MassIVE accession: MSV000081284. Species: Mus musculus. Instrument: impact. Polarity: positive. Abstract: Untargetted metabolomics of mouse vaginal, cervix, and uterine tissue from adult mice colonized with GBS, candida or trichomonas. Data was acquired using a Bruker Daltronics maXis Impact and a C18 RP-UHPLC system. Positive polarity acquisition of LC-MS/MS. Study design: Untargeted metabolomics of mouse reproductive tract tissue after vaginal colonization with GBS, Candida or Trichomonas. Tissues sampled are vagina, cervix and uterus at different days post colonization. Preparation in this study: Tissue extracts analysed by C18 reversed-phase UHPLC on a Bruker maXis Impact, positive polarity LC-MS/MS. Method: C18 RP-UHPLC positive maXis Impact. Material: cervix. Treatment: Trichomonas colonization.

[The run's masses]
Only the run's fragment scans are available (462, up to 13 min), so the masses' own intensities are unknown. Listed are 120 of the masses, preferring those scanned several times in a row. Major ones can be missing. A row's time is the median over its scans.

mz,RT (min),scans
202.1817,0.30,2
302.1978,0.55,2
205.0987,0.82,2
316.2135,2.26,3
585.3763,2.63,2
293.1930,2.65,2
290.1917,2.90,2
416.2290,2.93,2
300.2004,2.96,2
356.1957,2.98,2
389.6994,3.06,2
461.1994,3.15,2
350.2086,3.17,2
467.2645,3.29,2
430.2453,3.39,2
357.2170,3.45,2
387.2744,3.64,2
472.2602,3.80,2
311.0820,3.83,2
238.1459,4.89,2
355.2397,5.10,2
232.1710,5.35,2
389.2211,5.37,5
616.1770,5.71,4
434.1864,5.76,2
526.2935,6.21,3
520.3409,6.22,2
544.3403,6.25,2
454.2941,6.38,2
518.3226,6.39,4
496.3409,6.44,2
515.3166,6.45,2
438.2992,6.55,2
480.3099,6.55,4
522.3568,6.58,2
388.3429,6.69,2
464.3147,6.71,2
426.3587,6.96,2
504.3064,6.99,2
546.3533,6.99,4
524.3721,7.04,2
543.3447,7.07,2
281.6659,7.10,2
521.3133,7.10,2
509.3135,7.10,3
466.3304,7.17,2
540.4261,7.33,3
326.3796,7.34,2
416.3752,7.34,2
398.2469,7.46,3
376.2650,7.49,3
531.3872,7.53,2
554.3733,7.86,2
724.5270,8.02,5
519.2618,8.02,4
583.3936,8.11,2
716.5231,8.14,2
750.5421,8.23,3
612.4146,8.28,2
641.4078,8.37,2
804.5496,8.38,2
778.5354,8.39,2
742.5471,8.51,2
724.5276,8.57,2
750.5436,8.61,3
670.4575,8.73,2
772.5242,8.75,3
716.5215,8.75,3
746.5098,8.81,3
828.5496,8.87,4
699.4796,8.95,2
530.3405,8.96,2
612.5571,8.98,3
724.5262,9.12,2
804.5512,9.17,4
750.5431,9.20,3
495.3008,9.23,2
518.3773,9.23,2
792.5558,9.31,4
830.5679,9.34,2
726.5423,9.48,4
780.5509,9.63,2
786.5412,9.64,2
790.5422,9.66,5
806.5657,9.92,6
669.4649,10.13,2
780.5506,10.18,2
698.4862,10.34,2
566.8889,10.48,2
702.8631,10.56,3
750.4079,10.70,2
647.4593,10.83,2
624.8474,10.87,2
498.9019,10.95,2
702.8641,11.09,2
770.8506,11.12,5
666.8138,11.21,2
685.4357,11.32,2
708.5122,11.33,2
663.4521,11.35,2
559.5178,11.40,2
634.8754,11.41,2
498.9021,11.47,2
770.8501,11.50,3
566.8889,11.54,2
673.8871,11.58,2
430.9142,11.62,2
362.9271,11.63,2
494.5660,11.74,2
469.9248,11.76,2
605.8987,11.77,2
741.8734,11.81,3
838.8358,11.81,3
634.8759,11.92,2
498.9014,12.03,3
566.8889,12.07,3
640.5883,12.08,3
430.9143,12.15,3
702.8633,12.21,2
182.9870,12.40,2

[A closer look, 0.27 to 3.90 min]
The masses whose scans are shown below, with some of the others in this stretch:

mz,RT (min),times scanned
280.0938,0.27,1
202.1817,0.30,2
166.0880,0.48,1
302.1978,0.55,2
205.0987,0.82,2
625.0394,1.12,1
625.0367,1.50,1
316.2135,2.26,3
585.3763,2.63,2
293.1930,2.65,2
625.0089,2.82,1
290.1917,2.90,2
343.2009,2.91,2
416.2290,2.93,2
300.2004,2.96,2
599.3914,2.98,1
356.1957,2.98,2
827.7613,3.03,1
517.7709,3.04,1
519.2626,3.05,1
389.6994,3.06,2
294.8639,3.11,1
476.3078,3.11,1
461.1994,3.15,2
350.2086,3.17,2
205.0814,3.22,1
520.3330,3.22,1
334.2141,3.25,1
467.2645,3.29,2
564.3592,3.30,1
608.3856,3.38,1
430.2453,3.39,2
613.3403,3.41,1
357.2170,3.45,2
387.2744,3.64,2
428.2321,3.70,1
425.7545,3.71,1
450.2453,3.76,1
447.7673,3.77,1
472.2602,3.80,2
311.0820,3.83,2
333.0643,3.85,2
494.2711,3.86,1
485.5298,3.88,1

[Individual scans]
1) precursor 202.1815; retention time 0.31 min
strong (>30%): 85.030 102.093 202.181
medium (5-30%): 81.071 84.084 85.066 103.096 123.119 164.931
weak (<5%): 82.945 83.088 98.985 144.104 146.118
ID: Formula C11H23NO2, ion [M+H]+. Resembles 4-Hydroxy-1-(2-hydroxyethyl)-2,2,6,6-tetramethylpiperidine (C(O)CN1C(C)(C)CC(O)CC1(C)C) but not peak for peak; possibly an isomer.
Peaks:
81.071 = C6H9+
85.066 = C5H9O+ (C6H15NO lost)
102.093 = C5H12NO+ (C6H12O lost)
123.119 = C9H15+
202.181 = precursor

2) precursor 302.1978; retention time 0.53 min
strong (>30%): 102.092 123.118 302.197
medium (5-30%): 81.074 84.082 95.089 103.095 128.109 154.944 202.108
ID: Candidate ion formulas, none certain: C15H28NO5+ 0.72. If right, neutral C15H27NO5, [M+H]+. If C15H28NO5+: assigned product ions: 202.108 C9H16NO4+, 128.109 C7H14NO+, 123.118 C9H15+, 102.092 C5H12NO+, 84.082 C5H10N+.

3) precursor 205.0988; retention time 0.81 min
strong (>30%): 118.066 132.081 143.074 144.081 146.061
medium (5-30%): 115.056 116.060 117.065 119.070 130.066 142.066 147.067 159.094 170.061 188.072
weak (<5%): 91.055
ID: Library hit: Tryptophan; C11H12N2O2; [M+H]+; c1ccc2c(CC(N)C(=O)O)c[nH]c2c1. (Organoheterocyclic compounds / Indoles and derivatives).
Peaks:
91.055 = C7H7+ (C4H6N2O2 lost)
115.056 = C9H7+ (C2H6N2O2 lost)
118.066 = C8H8N+ (piece *c1c[nH]c2ccccc12)
130.066 = C9H8N+ indolylmethyl (quinolinium)
132.081 = C9H10N+ (piece *Cc1c[nH]c2ccccc12)
142.066 = C10H8N+ (CH5NO2 lost)
143.074 = C10H9N+•
146.061 = C9H8NO+ (C2H5NO lost)
159.094 = C10H11N2+ tryptophan immonium
170.061 = C11H8NO+ (H2O + NH3 lost)
188.072 = C11H10NO2+ (NH3 lost)

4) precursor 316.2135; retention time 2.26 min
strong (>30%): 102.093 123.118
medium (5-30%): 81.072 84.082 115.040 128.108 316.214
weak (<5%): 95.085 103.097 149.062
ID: Likely formula C16H29NO5 ([M+H]+, ion C16H30NO5+). (p = 0.91). Class: Fatty Acyls.
Structure candidates for C16H29NO5 [M+H]+, most likely first:
COC(=O)CCC(=O)OCCN1C(C)(C)CC(O)CC1(C)C, p=11%
CC1(C)CC(OC(=O)CCCC(=O)O)CC(C)(C)N1CCO (in silico), p=3%
COC(=O)CCC(=O)OC1CC(C)(C)N(CCO)C(C)(C)C1 (in silico), p=3%
something else, p=83%
Peaks:
81.072 = C6H9+
84.082 = C5H10N+
102.093 = C5H12NO+
115.040 = C5H7O3+
123.118 = C9H15+ (C7H15NO5 lost)
128.108 = C7H14NO+ (C9H16O4 lost)
316.214 = precursor

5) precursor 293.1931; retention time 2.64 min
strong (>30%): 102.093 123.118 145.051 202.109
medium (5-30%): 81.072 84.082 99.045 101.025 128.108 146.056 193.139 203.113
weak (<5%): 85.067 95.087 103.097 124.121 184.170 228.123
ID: Fragments with one fitting formula: 123.118 C9H15+, 84.082 C5H10N+, 81.072 C6H9+.

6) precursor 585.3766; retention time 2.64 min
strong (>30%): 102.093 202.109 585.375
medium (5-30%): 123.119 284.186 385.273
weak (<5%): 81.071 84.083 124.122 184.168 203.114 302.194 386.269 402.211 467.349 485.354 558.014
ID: Fragments with one fitting formula: 123.119 C9H15+, 102.093 C5H12NO+, 81.071 C6H9+.

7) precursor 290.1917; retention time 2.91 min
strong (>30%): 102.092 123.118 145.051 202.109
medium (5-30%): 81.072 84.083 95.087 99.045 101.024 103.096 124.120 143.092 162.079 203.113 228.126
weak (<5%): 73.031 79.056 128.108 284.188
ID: Fragments with one fitting formula: 123.118 C9H15+, 95.087 C7H11+, 81.072 C6H9+.

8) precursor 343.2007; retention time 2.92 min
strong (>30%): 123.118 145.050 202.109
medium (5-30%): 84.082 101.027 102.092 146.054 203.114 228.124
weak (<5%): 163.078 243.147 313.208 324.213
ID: Fragments with one fitting formula: 123.118 C9H15+, 84.082 C5H10N+.

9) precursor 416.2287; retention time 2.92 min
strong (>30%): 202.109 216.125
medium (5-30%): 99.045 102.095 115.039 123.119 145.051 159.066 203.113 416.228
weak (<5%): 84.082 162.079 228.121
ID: Likely formula C20H33NO8 ([M+H]+, ion C20H34NO8+). (p = 0.94).
Peaks:
99.045 = C5H7O2+
115.039 = C5H7O3+
123.119 = C9H15+
145.051 = C6H9O4+
202.109 = C9H16NO4+
216.125 = C10H18NO4+
416.228 = precursor

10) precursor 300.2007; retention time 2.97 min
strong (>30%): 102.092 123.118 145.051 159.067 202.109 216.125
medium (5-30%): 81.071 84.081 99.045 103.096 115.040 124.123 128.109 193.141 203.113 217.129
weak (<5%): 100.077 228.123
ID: Likely magnesium adduct ion: MgC12H31NO4Na+. (p = 0.56)

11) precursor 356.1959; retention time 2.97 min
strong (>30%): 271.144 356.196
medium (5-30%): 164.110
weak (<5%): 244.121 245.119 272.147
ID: Likely formula C18H27N3O3 ([M+Na]+, ion C18H27N3NaO3+). This ion alone may not settle the call. (p = 0.84).
Peaks:
164.110 = C10H14NO+ (C8H13N2NaO2 lost)
245.119 = C15H17O3+ (C3H10N3Na lost)
271.144 = C14H20N2NaO2+ (C4H7NO lost)
356.196 = precursor

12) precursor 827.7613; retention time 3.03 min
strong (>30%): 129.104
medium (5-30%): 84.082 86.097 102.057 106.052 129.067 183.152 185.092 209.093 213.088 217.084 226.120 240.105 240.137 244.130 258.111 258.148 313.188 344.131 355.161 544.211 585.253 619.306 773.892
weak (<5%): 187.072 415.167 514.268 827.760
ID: Fragments with one fitting formula: 129.104 C6H13N2O+, 102.057 C4H8NO2+, 86.097 C5H12N+, 84.082 C5H10N+.

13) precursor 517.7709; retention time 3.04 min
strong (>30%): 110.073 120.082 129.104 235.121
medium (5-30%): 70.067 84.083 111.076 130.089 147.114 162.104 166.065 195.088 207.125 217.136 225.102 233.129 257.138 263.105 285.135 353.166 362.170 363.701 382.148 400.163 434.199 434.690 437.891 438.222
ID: Fragments with one fitting formula: 162.104 C9H12N3+, 147.114 C6H15N2O2+, 130.089 C6H12NO2+, 129.104 C6H13N2O+, 120.082 C8H10N+. Often a marker: 120.082 (phenylalanine immonium); isomers are possible.

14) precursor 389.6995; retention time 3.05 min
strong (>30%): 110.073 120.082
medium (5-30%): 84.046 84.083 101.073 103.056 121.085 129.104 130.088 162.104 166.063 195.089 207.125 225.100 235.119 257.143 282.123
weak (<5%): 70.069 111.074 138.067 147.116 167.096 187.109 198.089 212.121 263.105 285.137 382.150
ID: Fragments with one fitting formula: 130.088 C6H12NO2+, 120.082 C8H10N+, 103.056 C8H7+, 101.073 C4H9N2O+, 84.046 C4H6NO+. Often a marker: 120.082 (phenylalanine immonium); isomers are possible.

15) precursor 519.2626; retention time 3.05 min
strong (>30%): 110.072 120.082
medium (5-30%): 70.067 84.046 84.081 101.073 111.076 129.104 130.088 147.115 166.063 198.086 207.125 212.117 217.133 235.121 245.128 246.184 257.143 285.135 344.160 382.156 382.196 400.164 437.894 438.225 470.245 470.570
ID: Fragments with one fitting formula: 130.088 C6H12NO2+, 120.082 C8H10N+, 84.081 C5H10N+, 84.046 C4H6NO+. Often a marker: 120.082 (phenylalanine immonium); isomers are possible.

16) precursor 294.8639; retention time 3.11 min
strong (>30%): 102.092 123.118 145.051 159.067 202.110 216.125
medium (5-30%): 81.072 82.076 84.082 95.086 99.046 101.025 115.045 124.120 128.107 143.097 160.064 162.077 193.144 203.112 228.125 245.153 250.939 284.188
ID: Fragments with one fitting formula: 84.082 C5H10N+. Often a marker: 84.082 (lysine or pipecolate immonium); isomers are possible.

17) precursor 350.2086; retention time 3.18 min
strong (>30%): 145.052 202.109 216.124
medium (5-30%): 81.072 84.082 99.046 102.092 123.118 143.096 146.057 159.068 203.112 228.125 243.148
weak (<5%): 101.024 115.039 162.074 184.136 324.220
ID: Likely formula C18H27N3O4 ([M+H]+, ion C18H28N3O4+). This scan alone may not settle the call. (p = 0.74).
Structure candidates for C18H27N3O4 [M+H]+, most likely first:
Leu-Ala-Phe, CC(C)CC(N)C(=O)NC(C)C(=O)NC(Cc1ccccc1)C(=O)O, p=6%
Phe-Ala-Ile, CCC(C)C(NC(=O)C(C)NC(=O)C(N)Cc1ccccc1)C(=O)O, p=6%
Phe-Ile-Ala, CCC(C)C(NC(=O)C(N)Cc1ccccc1)C(=O)NC(C)C(=O)O, p=4%
Ala-Phe-Leu, CC(C)CC(NC(=O)C(Cc1ccccc1)NC(=O)C(C)N)C(=O)O, p=4%
Phe-Leu-Ala, CC(C)CC(NC(=O)C(N)Cc1ccccc1)C(=O)NC(C)C(=O)O, p=4%
something else, p=76%
Peaks:
84.082 = C5H10N+
99.046 = C5H7O2+
101.024 = C4H5O3+
102.092 = C5H12NO+
115.039 = C5H7O3+
123.118 = C9H15+
145.052 = C6H9O4+
202.109 = C9H16NO4+ (C9H12N2 lost)
216.124 = C10H18NO4+ (C8H10N2 lost)
228.125 = C11H18NO4+ (C7H10N2 lost)

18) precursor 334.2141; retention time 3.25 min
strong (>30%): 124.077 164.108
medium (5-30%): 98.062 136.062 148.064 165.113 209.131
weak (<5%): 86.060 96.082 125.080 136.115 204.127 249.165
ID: Likely formula C18H27N3O3 ([M+H]+, ion C18H28N3O3+). (p = 0.89).
Structure candidates for C18H27N3O3 [M+H]+, most likely first:
O=C1CCCN1C=CCC(CCN1CCCC1=O)N1CCCC1=O (in silico), p=7%
O=C1CCCN1C1CC(N2CCCC2=O)CC(N2CCCC2=O)C1 (in silico), p=3%
something else, p=90%
Peaks:
86.060 = C4H8NO+
96.082 = C6H10N+
98.062 = C5H8NO+
124.077 = C7H10NO+
164.108 = C10H14NO+ (C8H14N2O2 lost)
209.131 = C11H17N2O2+ (C7H11NO lost)

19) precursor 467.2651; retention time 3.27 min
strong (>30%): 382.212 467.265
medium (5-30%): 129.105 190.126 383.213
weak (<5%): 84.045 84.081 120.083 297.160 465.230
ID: Tentative composition C24H36N4NaO4+. (p = 0.53).
Structure candidates for C24H36N4O4 [M+Na]+, most likely first:
CCCNC(=O)N(C)CC1Oc2ncc(C3=CCCC3)cc2C(=O)N(C(C)CO)CC1C, p=11%
CC(C)NC(=O)N(C)CC1Oc2ccc(NC(=O)C3CC3)cc2C(=O)N(C(C)C)CC1C (in silico), p=6%
CC(C)NC(=O)N1CCC(CC(=O)O)C(CCN2CC3CC(C2)c2cccc(=O)n2C3)C1, p=4%
something else, p=79%
Peaks:
84.045 = C4H6NO+
84.081 = C5H10N+
120.083 = C8H10N+
190.126 = C12H16NO+
382.212 = C20H29N3NaO3+ (C4H7NO lost)
467.265 = precursor

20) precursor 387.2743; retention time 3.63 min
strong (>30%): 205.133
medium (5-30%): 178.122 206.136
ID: Composition C20H36N4NaO2+; not identified further. (p = 0.98).
Peaks:
178.122 = C9H17NNaO+
205.133 = C10H18N2NaO+ (C10H18N2O lost)

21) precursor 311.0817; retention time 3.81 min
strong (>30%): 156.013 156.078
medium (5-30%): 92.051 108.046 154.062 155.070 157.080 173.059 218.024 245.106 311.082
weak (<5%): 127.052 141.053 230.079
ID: Composition C12H15N4O4S+; not identified further. (p = 1.00). Class: Benzene and substituted derivatives.
Peaks:
92.051 = C6H6N+
108.046 = C6H6NO+
154.062 = C6H8N3O2+ (C6H7NO2S lost)
156.013 = C6H6NO2S+ (C6H9N3O2 lost)
156.078 = C6H10N3O2+ (C6H5NO2S lost)
218.024 = C6H8N3O4S+ (C6H7N lost)
245.106 = C12H13N4O2+ (H2O2S lost)
311.082 = precursor

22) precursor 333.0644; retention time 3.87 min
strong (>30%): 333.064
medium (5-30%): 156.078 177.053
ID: [M+Na]+ of C12H14N4O4S, probably Sulfadimethoxine, COc1cc(NS(=O)(=O)c2ccc(N)cc2)nc(OC)n1. (p = 0.87). Class: Benzene and substituted derivatives. This scan alone may not settle the call.
Structure candidates for C12H14N4O4S [M+Na]+, most likely first:
Sulfadimethoxine, COc1cc(NS(=O)(=O)c2ccc(N)cc2)nc(OC)n1, p=87%
something else, p=13%
Peaks:
156.078 = C6H10N3O2+ (piece *Nc1cc(OC)nc(OC)n1)
177.053 = C6H8N3NaO2+•
333.064 = precursor

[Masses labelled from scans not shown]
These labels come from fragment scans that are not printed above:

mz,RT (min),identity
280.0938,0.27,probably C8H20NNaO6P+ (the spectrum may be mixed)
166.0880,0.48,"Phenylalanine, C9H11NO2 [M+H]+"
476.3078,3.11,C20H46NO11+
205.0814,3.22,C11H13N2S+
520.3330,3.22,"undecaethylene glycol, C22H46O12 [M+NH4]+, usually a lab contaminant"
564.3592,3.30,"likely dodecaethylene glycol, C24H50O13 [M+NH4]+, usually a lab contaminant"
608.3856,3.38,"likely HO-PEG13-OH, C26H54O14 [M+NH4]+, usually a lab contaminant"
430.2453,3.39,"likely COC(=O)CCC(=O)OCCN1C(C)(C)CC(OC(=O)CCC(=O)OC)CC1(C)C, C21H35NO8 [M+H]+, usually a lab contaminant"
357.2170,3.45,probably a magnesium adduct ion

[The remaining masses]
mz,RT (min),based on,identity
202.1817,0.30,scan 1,"tentatively 4-Hydroxy-1-(2-hydroxyethyl)-2,2,6,6-tetramethylpiperidine or an isomer, C11H23NO2 [M+H]+, usually a lab contaminant"
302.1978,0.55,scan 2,not assigned
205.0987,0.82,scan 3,"putatively Tryptophan, C11H12N2O2 [M+H]+"
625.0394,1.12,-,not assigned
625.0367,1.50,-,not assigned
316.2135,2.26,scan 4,probably C16H29NO5 [M+H]+
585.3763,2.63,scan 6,not assigned
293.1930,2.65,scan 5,not assigned
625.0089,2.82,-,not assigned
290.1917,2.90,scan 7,not assigned
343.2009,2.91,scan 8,not assigned
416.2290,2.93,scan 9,probably C20H33NO8 [M+H]+
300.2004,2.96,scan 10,probably a magnesium adduct ion
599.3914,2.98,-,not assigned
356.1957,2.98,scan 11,probably C18H27N3O3 [M+Na]+
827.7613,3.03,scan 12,not assigned
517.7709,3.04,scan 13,not assigned
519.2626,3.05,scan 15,not assigned
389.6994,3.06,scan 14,not assigned
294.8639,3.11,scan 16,not assigned
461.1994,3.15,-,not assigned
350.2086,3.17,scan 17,probably C18H27N3O4 [M+H]+
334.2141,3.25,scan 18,probably C18H27N3O3 [M+H]+
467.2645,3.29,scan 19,tentatively C24H36N4NaO4+
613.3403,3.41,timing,"probably [M+Na]+ of the molecule that gives 608.3856 (likely HO-PEG13-OH), usually a lab contaminant"
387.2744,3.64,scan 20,C20H36N4NaO2+
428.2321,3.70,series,"probably a PEG-type polymer or detergent, in a series 44.026 Da apart in neutral mass"
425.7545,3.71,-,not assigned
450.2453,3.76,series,"probably a PEG-type polymer or detergent, in a series 44.026 Da apart in neutral mass"
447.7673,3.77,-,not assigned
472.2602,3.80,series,"probably a PEG-type polymer or detergent, in a series 44.026 Da apart in neutral mass"
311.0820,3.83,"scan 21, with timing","probably [M+H]+ of the molecule that gives 333.0643 (likely Sulfadimethoxine), often an added standard"
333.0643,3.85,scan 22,"likely Sulfadimethoxine, C12H14N4O4S [M+Na]+, often an added standard"
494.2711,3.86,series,"probably a PEG-type polymer or detergent, in a series 44.026 Da apart in neutral mass"
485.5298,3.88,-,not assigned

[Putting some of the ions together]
- At 3.38 min, 2 masses probably come from one molecule, likely HO-PEG13-OH (C26H54O14), usually a lab contaminant: 608.3856 [M+NH4]+ and 613.3403 [M+Na]+.
- At 3.85 min, 2 masses probably come from one molecule, likely Sulfadimethoxine (C12H14N4O4S), often an added standard: 333.0643 [M+Na]+ and 311.0820 [M+H]+.